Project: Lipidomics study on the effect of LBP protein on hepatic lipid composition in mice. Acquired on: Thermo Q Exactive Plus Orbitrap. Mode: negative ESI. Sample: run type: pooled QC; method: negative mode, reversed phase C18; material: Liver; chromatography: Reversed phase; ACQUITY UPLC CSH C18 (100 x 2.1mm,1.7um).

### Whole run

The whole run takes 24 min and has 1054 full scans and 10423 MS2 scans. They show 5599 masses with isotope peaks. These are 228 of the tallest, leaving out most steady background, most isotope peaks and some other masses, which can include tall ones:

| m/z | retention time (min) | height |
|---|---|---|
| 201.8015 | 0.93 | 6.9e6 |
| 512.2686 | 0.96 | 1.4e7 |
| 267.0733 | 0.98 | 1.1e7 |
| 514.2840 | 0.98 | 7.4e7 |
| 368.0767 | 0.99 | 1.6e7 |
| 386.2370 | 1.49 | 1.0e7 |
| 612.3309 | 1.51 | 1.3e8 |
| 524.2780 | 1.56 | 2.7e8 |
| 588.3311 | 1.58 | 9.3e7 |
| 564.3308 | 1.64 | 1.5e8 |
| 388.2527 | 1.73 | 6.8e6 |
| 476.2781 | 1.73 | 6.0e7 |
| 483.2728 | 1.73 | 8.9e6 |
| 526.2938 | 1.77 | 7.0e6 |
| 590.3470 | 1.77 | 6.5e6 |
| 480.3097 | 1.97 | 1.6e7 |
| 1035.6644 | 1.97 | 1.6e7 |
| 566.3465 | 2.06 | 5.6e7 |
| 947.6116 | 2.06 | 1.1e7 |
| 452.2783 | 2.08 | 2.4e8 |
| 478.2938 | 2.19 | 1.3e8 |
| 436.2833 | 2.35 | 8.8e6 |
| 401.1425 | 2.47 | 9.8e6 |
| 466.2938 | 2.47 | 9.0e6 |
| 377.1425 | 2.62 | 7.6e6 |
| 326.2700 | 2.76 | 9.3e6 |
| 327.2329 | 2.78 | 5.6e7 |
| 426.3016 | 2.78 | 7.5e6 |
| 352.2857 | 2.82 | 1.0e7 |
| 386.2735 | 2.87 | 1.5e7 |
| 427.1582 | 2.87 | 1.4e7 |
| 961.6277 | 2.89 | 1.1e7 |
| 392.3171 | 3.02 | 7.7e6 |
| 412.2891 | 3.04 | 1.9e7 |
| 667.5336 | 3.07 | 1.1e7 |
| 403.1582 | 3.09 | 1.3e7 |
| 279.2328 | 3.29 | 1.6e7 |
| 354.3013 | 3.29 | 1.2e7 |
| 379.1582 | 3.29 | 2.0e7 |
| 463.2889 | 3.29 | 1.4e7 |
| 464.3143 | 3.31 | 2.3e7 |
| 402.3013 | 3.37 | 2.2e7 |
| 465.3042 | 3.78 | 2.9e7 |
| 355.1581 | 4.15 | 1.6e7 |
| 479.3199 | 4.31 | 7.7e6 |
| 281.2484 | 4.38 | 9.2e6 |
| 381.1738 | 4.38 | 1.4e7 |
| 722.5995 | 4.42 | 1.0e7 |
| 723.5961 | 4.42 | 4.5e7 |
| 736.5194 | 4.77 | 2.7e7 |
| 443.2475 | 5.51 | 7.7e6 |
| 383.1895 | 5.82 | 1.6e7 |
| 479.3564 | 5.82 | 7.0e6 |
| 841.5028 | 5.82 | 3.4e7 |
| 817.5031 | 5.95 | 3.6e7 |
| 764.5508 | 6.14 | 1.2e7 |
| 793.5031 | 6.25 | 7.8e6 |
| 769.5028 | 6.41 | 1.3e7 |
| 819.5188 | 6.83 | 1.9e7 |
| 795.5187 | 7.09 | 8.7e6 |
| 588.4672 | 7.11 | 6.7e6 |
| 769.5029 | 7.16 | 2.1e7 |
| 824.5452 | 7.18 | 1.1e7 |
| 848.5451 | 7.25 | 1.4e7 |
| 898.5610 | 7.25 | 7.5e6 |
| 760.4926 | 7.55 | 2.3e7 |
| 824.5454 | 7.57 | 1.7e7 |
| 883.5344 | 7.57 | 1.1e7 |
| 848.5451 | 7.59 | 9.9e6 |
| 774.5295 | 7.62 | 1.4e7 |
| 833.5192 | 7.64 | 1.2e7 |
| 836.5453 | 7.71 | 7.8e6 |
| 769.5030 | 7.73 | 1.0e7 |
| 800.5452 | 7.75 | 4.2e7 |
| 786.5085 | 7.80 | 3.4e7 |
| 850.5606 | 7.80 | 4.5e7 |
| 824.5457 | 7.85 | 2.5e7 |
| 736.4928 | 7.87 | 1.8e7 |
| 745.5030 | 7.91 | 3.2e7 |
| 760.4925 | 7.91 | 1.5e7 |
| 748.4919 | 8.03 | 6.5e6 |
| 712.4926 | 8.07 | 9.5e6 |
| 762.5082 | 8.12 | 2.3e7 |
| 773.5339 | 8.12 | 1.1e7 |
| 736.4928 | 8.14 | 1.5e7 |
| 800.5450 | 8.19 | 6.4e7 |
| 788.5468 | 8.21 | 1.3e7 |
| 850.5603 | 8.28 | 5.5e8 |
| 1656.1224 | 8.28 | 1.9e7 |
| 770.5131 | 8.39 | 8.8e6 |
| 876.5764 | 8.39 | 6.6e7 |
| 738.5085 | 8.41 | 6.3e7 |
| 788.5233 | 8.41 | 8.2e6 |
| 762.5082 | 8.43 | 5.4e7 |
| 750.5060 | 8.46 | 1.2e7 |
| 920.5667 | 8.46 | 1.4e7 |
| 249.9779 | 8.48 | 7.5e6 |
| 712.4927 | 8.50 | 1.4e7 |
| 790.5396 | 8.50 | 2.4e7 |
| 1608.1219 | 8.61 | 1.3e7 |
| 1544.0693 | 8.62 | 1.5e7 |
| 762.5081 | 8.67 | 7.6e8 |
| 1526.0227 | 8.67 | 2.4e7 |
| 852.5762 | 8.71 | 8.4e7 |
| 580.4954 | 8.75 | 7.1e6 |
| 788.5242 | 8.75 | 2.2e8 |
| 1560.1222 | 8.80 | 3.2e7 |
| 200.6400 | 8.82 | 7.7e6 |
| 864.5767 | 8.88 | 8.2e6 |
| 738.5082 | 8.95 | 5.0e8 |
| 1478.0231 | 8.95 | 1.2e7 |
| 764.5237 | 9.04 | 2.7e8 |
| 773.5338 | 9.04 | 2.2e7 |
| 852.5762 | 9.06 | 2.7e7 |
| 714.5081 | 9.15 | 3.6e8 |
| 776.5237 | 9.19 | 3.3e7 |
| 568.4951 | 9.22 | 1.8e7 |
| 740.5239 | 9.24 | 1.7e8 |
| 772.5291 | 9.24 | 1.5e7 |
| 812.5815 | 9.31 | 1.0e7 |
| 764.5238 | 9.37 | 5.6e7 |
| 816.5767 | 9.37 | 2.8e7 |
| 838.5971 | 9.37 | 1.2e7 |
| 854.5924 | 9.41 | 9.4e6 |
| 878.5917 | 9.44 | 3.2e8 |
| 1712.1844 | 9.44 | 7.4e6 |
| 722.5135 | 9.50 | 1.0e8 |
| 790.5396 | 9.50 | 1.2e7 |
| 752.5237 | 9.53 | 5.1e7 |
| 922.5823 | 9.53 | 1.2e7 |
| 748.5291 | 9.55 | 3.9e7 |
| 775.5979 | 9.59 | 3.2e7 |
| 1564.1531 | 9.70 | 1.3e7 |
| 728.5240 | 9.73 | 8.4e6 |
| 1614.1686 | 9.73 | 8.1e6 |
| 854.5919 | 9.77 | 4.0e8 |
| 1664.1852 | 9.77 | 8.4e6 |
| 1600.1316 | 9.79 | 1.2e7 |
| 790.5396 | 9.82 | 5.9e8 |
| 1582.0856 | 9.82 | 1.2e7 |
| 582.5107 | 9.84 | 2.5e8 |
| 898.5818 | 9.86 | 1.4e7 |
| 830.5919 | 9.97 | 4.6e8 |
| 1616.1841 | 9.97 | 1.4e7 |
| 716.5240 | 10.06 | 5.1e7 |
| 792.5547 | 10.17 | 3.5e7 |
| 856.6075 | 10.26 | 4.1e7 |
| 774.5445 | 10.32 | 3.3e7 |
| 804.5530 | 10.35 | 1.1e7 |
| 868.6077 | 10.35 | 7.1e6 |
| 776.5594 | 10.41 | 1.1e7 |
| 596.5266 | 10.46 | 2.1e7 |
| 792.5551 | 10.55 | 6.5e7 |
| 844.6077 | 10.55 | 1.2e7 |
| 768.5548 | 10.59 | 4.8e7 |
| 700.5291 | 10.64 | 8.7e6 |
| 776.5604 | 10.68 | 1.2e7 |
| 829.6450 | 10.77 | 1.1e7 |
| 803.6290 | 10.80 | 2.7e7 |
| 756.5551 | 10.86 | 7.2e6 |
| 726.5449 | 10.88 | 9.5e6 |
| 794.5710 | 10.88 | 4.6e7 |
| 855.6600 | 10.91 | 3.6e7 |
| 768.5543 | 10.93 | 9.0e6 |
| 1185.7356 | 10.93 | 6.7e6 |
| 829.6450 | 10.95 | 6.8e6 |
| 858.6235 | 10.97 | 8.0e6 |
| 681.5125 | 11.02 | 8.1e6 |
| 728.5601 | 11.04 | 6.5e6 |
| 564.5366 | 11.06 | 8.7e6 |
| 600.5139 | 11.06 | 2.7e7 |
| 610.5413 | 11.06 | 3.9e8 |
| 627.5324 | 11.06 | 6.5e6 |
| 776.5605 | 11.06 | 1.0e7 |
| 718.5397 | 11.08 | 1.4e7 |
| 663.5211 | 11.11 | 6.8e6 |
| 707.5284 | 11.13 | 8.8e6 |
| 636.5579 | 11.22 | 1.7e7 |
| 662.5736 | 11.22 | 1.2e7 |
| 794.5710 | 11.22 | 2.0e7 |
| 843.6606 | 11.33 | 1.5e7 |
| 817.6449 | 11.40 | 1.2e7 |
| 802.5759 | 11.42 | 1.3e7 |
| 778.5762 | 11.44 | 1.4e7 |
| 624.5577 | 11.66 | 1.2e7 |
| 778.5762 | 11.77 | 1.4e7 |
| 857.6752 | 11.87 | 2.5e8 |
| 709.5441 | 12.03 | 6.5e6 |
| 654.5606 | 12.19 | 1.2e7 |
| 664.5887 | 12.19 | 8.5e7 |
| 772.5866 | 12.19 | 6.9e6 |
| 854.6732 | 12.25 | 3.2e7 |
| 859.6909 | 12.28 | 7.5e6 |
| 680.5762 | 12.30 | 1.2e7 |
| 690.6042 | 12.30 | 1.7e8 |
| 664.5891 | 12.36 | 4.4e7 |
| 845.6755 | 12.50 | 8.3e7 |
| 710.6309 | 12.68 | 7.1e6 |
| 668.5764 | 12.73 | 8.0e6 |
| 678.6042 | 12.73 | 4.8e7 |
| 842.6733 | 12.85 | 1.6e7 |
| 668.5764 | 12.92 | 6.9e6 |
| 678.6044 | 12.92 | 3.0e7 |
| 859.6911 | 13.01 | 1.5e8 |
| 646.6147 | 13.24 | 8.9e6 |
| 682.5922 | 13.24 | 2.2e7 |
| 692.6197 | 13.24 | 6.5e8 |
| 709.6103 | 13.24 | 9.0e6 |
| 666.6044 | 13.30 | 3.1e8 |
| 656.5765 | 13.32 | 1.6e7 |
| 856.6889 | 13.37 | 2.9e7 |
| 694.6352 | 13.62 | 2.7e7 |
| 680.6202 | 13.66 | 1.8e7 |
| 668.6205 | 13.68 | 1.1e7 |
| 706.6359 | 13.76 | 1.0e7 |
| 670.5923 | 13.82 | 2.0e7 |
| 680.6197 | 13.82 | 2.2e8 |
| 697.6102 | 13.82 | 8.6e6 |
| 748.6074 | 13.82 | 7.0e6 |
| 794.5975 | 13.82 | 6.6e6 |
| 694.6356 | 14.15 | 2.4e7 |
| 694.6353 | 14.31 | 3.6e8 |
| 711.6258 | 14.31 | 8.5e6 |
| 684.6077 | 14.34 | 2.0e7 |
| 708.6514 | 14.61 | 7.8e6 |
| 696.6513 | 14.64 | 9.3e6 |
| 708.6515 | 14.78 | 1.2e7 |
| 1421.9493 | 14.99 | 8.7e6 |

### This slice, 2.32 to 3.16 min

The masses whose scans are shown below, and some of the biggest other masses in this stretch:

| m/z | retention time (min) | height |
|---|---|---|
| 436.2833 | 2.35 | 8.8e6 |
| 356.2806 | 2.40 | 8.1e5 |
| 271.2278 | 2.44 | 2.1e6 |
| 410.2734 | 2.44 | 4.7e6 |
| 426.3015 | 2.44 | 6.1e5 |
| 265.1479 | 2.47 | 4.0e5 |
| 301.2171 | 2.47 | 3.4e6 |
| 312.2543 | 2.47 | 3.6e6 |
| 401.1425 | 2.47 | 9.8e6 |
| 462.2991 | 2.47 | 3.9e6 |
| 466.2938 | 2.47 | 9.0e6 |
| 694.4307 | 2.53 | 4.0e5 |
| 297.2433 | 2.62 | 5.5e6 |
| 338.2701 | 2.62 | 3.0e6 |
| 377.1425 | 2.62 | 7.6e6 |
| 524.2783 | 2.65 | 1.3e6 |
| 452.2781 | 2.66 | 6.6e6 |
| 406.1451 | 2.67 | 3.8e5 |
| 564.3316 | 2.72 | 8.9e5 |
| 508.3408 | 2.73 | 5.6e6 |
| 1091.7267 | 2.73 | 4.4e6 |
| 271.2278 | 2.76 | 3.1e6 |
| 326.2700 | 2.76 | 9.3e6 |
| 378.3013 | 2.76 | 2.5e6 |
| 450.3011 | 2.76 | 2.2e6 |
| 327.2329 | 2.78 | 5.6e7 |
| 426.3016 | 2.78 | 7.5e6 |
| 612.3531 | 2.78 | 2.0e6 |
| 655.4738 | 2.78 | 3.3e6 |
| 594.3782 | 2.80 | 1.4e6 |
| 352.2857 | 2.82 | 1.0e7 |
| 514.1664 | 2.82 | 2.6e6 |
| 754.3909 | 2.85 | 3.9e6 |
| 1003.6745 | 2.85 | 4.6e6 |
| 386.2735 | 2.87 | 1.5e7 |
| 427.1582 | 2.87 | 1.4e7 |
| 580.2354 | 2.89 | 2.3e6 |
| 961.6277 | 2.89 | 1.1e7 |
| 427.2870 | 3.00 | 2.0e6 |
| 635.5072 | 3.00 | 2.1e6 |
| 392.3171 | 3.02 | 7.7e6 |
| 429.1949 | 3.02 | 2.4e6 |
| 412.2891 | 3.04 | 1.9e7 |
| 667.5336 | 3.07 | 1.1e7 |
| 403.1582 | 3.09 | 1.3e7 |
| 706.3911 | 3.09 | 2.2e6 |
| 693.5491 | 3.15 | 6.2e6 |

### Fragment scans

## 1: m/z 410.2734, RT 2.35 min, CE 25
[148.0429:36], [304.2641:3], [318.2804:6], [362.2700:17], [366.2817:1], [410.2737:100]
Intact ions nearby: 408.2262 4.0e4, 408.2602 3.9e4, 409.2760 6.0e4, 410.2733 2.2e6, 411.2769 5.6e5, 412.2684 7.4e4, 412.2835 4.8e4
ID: Probably FA 18:2 amide of methionine, C23H41NO3S, as [M-H]-. Estimated probability 0.72.
Peak formulas, by exact mass: m/z 148.0429 C5H10NO2S-; m/z 304.2641 C20H34NO- loss of C3H6O2S; m/z 318.2804 C21H36NO- loss of C2H4O2S; m/z 362.2700 C22H36NO3- loss of CH4S; m/z 410.2737 precursor

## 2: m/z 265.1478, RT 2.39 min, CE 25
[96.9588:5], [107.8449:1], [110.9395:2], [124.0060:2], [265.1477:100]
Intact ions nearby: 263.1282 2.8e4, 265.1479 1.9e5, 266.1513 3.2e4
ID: Best ion formula, uncertain: C12H25O4S-.

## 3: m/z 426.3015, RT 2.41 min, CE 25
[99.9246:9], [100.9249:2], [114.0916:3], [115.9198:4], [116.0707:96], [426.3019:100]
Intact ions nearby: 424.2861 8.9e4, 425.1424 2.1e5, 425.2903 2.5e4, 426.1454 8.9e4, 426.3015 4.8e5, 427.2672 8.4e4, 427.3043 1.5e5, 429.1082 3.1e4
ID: Tentatively the lipid FA 18:1 amide of tyrosine (C27H43NO4, [M-H-H2O]-). Another ion of the same compound would help confirm this. Estimated probability 0.55.
Peak formulas, by exact mass: m/z 116.0707 C5H10NO2-; m/z 426.3019 precursor

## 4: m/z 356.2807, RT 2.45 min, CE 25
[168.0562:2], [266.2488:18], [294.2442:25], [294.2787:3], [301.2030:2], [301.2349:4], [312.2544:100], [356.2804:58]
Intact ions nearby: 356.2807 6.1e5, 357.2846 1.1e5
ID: [M-H]- of C20H39NO4; a weak lead is Thr-C16:0, CCCCCCCCCCCCCCCC(=O)NC(C(=O)O)C(C)O or something close to it. Estimated probability 0.60. Likely class: Carboxylic acids and derivatives.
Peak formulas, by exact mass: m/z 266.2488 C17H32NO- loss of C3H6O3; m/z 294.2442 C18H32NO2- loss of C2H6O2; m/z 312.2544 C18H34NO3- loss of C2H4O; m/z 356.2804 precursor

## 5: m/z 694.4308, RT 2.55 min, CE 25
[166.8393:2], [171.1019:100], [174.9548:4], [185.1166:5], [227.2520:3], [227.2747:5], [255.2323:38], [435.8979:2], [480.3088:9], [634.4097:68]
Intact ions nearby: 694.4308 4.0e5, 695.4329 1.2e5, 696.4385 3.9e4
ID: Lipid PC 25:1;O (C33H64NO9P, [M+HCOO]-); chains and positions are not fixed. Estimated probability 0.99.
Peak formulas, by exact mass: m/z 171.1019 C9H15O3-; m/z 227.2747 C16H35-; m/z 255.2323 C16H31O2-; m/z 480.3088 C23H47NO7P-; m/z 634.4097 C32H61NO9P- loss of C2H4O2

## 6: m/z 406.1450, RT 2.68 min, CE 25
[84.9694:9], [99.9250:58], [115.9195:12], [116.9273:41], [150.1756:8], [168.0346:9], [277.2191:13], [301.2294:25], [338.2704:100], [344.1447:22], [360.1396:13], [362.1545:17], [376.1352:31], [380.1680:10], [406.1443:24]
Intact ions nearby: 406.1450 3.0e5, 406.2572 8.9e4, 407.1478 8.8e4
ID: Neutral losses: CO2 to 362.1545, CH2O2 to 360.1396. Formula: undetermined. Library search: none.

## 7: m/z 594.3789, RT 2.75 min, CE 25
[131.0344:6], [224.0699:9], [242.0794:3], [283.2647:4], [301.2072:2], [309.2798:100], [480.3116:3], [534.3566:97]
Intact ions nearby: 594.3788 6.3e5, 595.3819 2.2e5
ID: Level 3: LPC 20:1 | C28H56NO7P | [M+HCOO]-.
Peak formulas, by exact mass: m/z 131.0344 C5H7O4-; m/z 224.0699 C7H15NO5P-; m/z 283.2647 C18H35O2-; m/z 309.2798 C20H37O2-; m/z 534.3566 C27H53NO7P- loss of C2H4O2

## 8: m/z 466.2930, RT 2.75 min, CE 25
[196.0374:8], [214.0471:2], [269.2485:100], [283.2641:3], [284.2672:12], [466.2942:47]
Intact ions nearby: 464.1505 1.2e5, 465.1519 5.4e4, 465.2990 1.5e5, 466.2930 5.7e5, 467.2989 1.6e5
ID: Fragments are those of a lysophosphatidylethanolamine. Mass fits LPE 17:0, C22H46NO7P, as [M-H]-.
Peak formulas, by exact mass: m/z 196.0374 C5H11NO5P-; m/z 269.2485 C17H33O2- loss of C5H12NO5P; m/z 466.2942 precursor

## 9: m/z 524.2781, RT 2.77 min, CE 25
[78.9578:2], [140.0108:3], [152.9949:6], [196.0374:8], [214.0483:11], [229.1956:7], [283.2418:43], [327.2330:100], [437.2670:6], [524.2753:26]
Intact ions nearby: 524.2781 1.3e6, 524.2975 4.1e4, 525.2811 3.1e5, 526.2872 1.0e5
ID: LPE 22:6, C27H44NO7P, [M-H]-; lysophosphatidylethanolamine by its class-specific fragments.
Peak formulas, by exact mass: m/z 152.9949 C3H6O5P-; m/z 196.0374 C5H11NO5P-; m/z 214.0483 C5H13NO6P-; m/z 229.1956 C17H25-; m/z 327.2330 C22H31O2- loss of C5H12NO5P; m/z 524.2753 precursor

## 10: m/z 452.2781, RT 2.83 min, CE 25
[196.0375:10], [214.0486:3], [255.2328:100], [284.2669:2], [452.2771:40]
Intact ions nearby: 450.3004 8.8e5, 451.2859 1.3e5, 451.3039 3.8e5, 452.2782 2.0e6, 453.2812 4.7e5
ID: lysophosphatidylethanolamine; LPE 16:0; C21H44NO7P; [M-H]-.
Peak formulas, by exact mass: m/z 196.0375 C5H11NO5P-; m/z 255.2328 C16H31O2- loss of C5H12NO5P; m/z 452.2771 precursor

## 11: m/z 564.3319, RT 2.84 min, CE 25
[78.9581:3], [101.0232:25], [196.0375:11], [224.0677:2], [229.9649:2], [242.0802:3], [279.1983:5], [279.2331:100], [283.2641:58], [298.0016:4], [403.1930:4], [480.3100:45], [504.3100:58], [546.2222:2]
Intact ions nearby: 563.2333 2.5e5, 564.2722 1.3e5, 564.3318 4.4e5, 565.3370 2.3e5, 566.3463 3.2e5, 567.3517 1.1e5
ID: Fragments are those of a lysophosphatidylcholine. Mass fits LPC 18:2, C26H50NO7P, as [M+HCOO]-.
Peak formulas, by exact mass: m/z 196.0375 C5H11NO5P-; m/z 279.2331 C18H31O2-; m/z 283.2641 C18H35O2-; m/z 480.3100 C23H47NO7P- loss of C4H4O2; m/z 504.3100 C25H47NO7P- loss of C2H4O2

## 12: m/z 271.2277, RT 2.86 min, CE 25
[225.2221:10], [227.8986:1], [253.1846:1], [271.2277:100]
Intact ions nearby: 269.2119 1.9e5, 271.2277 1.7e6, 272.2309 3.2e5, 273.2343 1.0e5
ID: The ion is C16H31O3-. Estimated probability 1.00. Likely class: Fatty Acyls.
Peak formulas, by exact mass: m/z 225.2221 C15H29O- loss of CH2O2; m/z 271.2277 precursor

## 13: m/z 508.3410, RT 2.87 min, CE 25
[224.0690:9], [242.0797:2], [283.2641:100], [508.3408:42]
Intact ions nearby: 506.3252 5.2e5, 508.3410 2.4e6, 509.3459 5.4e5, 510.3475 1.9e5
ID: Ion C25H51NO7P-, likely [M-H]- of C25H52NO7P; structure open. Estimated probability 0.99.
Peak formulas, by exact mass: m/z 224.0690 C7H15NO5P-; m/z 283.2641 C18H35O2-; m/z 508.3408 precursor
Candidates for C25H52NO7P [M-H]-, with the chance of each: CCCCCCCCCCCCCCCCCC(=O)OCC(O)COP(=O)(O)OCCN(C)C (47%); none of these (53%)

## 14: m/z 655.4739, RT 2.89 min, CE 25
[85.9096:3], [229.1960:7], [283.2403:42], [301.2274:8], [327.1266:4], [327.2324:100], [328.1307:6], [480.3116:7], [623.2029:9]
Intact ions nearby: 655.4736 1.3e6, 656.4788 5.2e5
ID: The ion is C44H63O4-. Another ion of the same compound would help confirm this. Estimated probability 0.97.
Peak formulas, by exact mass: m/z 229.1960 C17H25-; m/z 327.2324 C22H31O2-

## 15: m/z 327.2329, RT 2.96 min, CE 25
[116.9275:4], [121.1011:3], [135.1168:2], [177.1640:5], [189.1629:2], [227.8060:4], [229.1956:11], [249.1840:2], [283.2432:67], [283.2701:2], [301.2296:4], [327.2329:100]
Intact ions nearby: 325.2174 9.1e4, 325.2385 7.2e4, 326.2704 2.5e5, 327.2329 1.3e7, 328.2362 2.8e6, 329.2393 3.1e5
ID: The ion is C22H31O2-. Estimated probability 1.00. Likely class: Fatty Acyls. May be an in-source fragment.
Peak formulas, by exact mass: m/z 177.1640 C13H21- loss of C9H10O2; m/z 229.1956 C17H25- loss of C5H6O2; m/z 283.2432 C21H31- loss of CO2; m/z 327.2329 precursor

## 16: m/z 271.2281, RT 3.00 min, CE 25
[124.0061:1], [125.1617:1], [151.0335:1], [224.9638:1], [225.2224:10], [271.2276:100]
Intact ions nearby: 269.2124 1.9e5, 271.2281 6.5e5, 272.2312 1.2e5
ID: The ion is C16H31O3-. Estimated probability 1.00.
Peak formulas, by exact mass: m/z 225.2224 C15H29O- loss of CH2O2; m/z 271.2276 precursor

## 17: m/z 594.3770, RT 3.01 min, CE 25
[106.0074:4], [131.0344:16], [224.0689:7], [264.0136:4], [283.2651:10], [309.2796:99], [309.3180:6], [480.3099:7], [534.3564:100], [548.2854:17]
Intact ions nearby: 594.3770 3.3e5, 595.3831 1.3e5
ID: lysophosphatidylcholine; LPC 20:1; C28H56NO7P; [M+HCOO]-.
Peak formulas, by exact mass: m/z 131.0344 C5H7O4-; m/z 224.0689 C7H15NO5P-; m/z 309.2796 C20H37O2-; m/z 480.3099 C23H47NO7P- loss of C6H10O2; m/z 534.3564 C27H53NO7P- loss of C2H4O2

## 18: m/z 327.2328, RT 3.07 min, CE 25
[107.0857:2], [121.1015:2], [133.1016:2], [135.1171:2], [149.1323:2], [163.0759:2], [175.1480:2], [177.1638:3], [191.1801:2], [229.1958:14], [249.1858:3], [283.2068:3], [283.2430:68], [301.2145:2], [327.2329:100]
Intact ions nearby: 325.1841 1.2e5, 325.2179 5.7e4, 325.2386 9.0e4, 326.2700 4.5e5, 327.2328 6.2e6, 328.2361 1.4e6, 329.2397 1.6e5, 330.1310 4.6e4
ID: The ion is C22H31O2-. Estimated probability 1.00. Likely class: Fatty Acyls. May be an in-source fragment.
Peak formulas, by exact mass: m/z 229.1958 C17H25- loss of C5H6O2; m/z 249.1858 C16H25O2- loss of C6H6; m/z 283.2430 C21H31- loss of CO2; m/z 327.2329 precursor

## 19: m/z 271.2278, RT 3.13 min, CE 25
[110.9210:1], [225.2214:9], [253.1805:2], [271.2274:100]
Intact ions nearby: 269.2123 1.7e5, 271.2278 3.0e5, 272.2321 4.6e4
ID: The ion is C16H31O3-. Estimated probability 1.00. Likely class: Fatty Acyls.
Peak formulas, by exact mass: m/z 225.2214 C15H29O- loss of CH2O2; m/z 271.2274 precursor

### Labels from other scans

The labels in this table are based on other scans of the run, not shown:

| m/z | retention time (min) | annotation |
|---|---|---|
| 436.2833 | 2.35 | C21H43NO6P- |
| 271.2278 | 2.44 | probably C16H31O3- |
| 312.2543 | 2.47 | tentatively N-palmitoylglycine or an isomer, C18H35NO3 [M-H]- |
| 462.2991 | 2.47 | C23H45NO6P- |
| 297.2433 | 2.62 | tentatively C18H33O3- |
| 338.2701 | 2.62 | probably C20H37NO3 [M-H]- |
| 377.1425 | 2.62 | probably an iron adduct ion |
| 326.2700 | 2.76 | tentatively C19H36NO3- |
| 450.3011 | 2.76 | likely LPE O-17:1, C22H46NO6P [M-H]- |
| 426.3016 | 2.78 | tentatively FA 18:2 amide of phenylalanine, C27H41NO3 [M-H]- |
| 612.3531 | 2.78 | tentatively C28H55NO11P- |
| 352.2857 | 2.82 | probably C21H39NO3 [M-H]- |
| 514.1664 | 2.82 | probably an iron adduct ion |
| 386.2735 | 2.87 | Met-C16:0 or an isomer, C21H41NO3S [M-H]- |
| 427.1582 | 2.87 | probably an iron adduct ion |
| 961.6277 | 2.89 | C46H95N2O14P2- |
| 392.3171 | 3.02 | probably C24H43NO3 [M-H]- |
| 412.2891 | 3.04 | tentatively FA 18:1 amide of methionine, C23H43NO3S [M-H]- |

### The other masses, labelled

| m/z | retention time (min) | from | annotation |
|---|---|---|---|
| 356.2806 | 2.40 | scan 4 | tentatively Thr-C16:0 or an isomer, C20H39NO4 [M-H]- |
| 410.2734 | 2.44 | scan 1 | likely FA 18:2 amide of methionine, C23H41NO3S [M-H]- |
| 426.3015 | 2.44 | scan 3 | tentatively FA 18:1 amide of tyrosine, C27H43NO4 [M-H-H2O]- |
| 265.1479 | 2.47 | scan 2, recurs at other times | tentatively C12H25O4S- (perhaps background, or a peak's tail) |
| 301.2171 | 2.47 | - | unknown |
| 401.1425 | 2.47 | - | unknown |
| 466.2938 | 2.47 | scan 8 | LPE 17:0, C22H46NO7P [M-H]- |
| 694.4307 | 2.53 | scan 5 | PC 25:1;O, C33H64NO9P [M+HCOO]- |
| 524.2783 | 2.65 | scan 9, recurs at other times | LPE 22:6, C27H44NO7P [M-H]- (perhaps background, or a peak's tail) |
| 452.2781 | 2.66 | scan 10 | LPE 16:0, C21H44NO7P [M-H]- |
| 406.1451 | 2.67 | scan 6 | unknown |
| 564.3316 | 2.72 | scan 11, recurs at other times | LPC 18:2, C26H50NO7P [M+HCOO]- (perhaps background, or a peak's tail) |
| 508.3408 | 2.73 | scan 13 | probably C25H52NO7P [M-H]- |
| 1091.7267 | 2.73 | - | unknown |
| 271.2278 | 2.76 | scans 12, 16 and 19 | C16H31O3- |
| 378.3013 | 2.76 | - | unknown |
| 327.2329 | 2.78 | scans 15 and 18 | C22H31O2- |
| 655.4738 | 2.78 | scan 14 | probably C44H63O4- |
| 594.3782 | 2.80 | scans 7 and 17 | LPC 20:1, C28H56NO7P [M+HCOO]- |
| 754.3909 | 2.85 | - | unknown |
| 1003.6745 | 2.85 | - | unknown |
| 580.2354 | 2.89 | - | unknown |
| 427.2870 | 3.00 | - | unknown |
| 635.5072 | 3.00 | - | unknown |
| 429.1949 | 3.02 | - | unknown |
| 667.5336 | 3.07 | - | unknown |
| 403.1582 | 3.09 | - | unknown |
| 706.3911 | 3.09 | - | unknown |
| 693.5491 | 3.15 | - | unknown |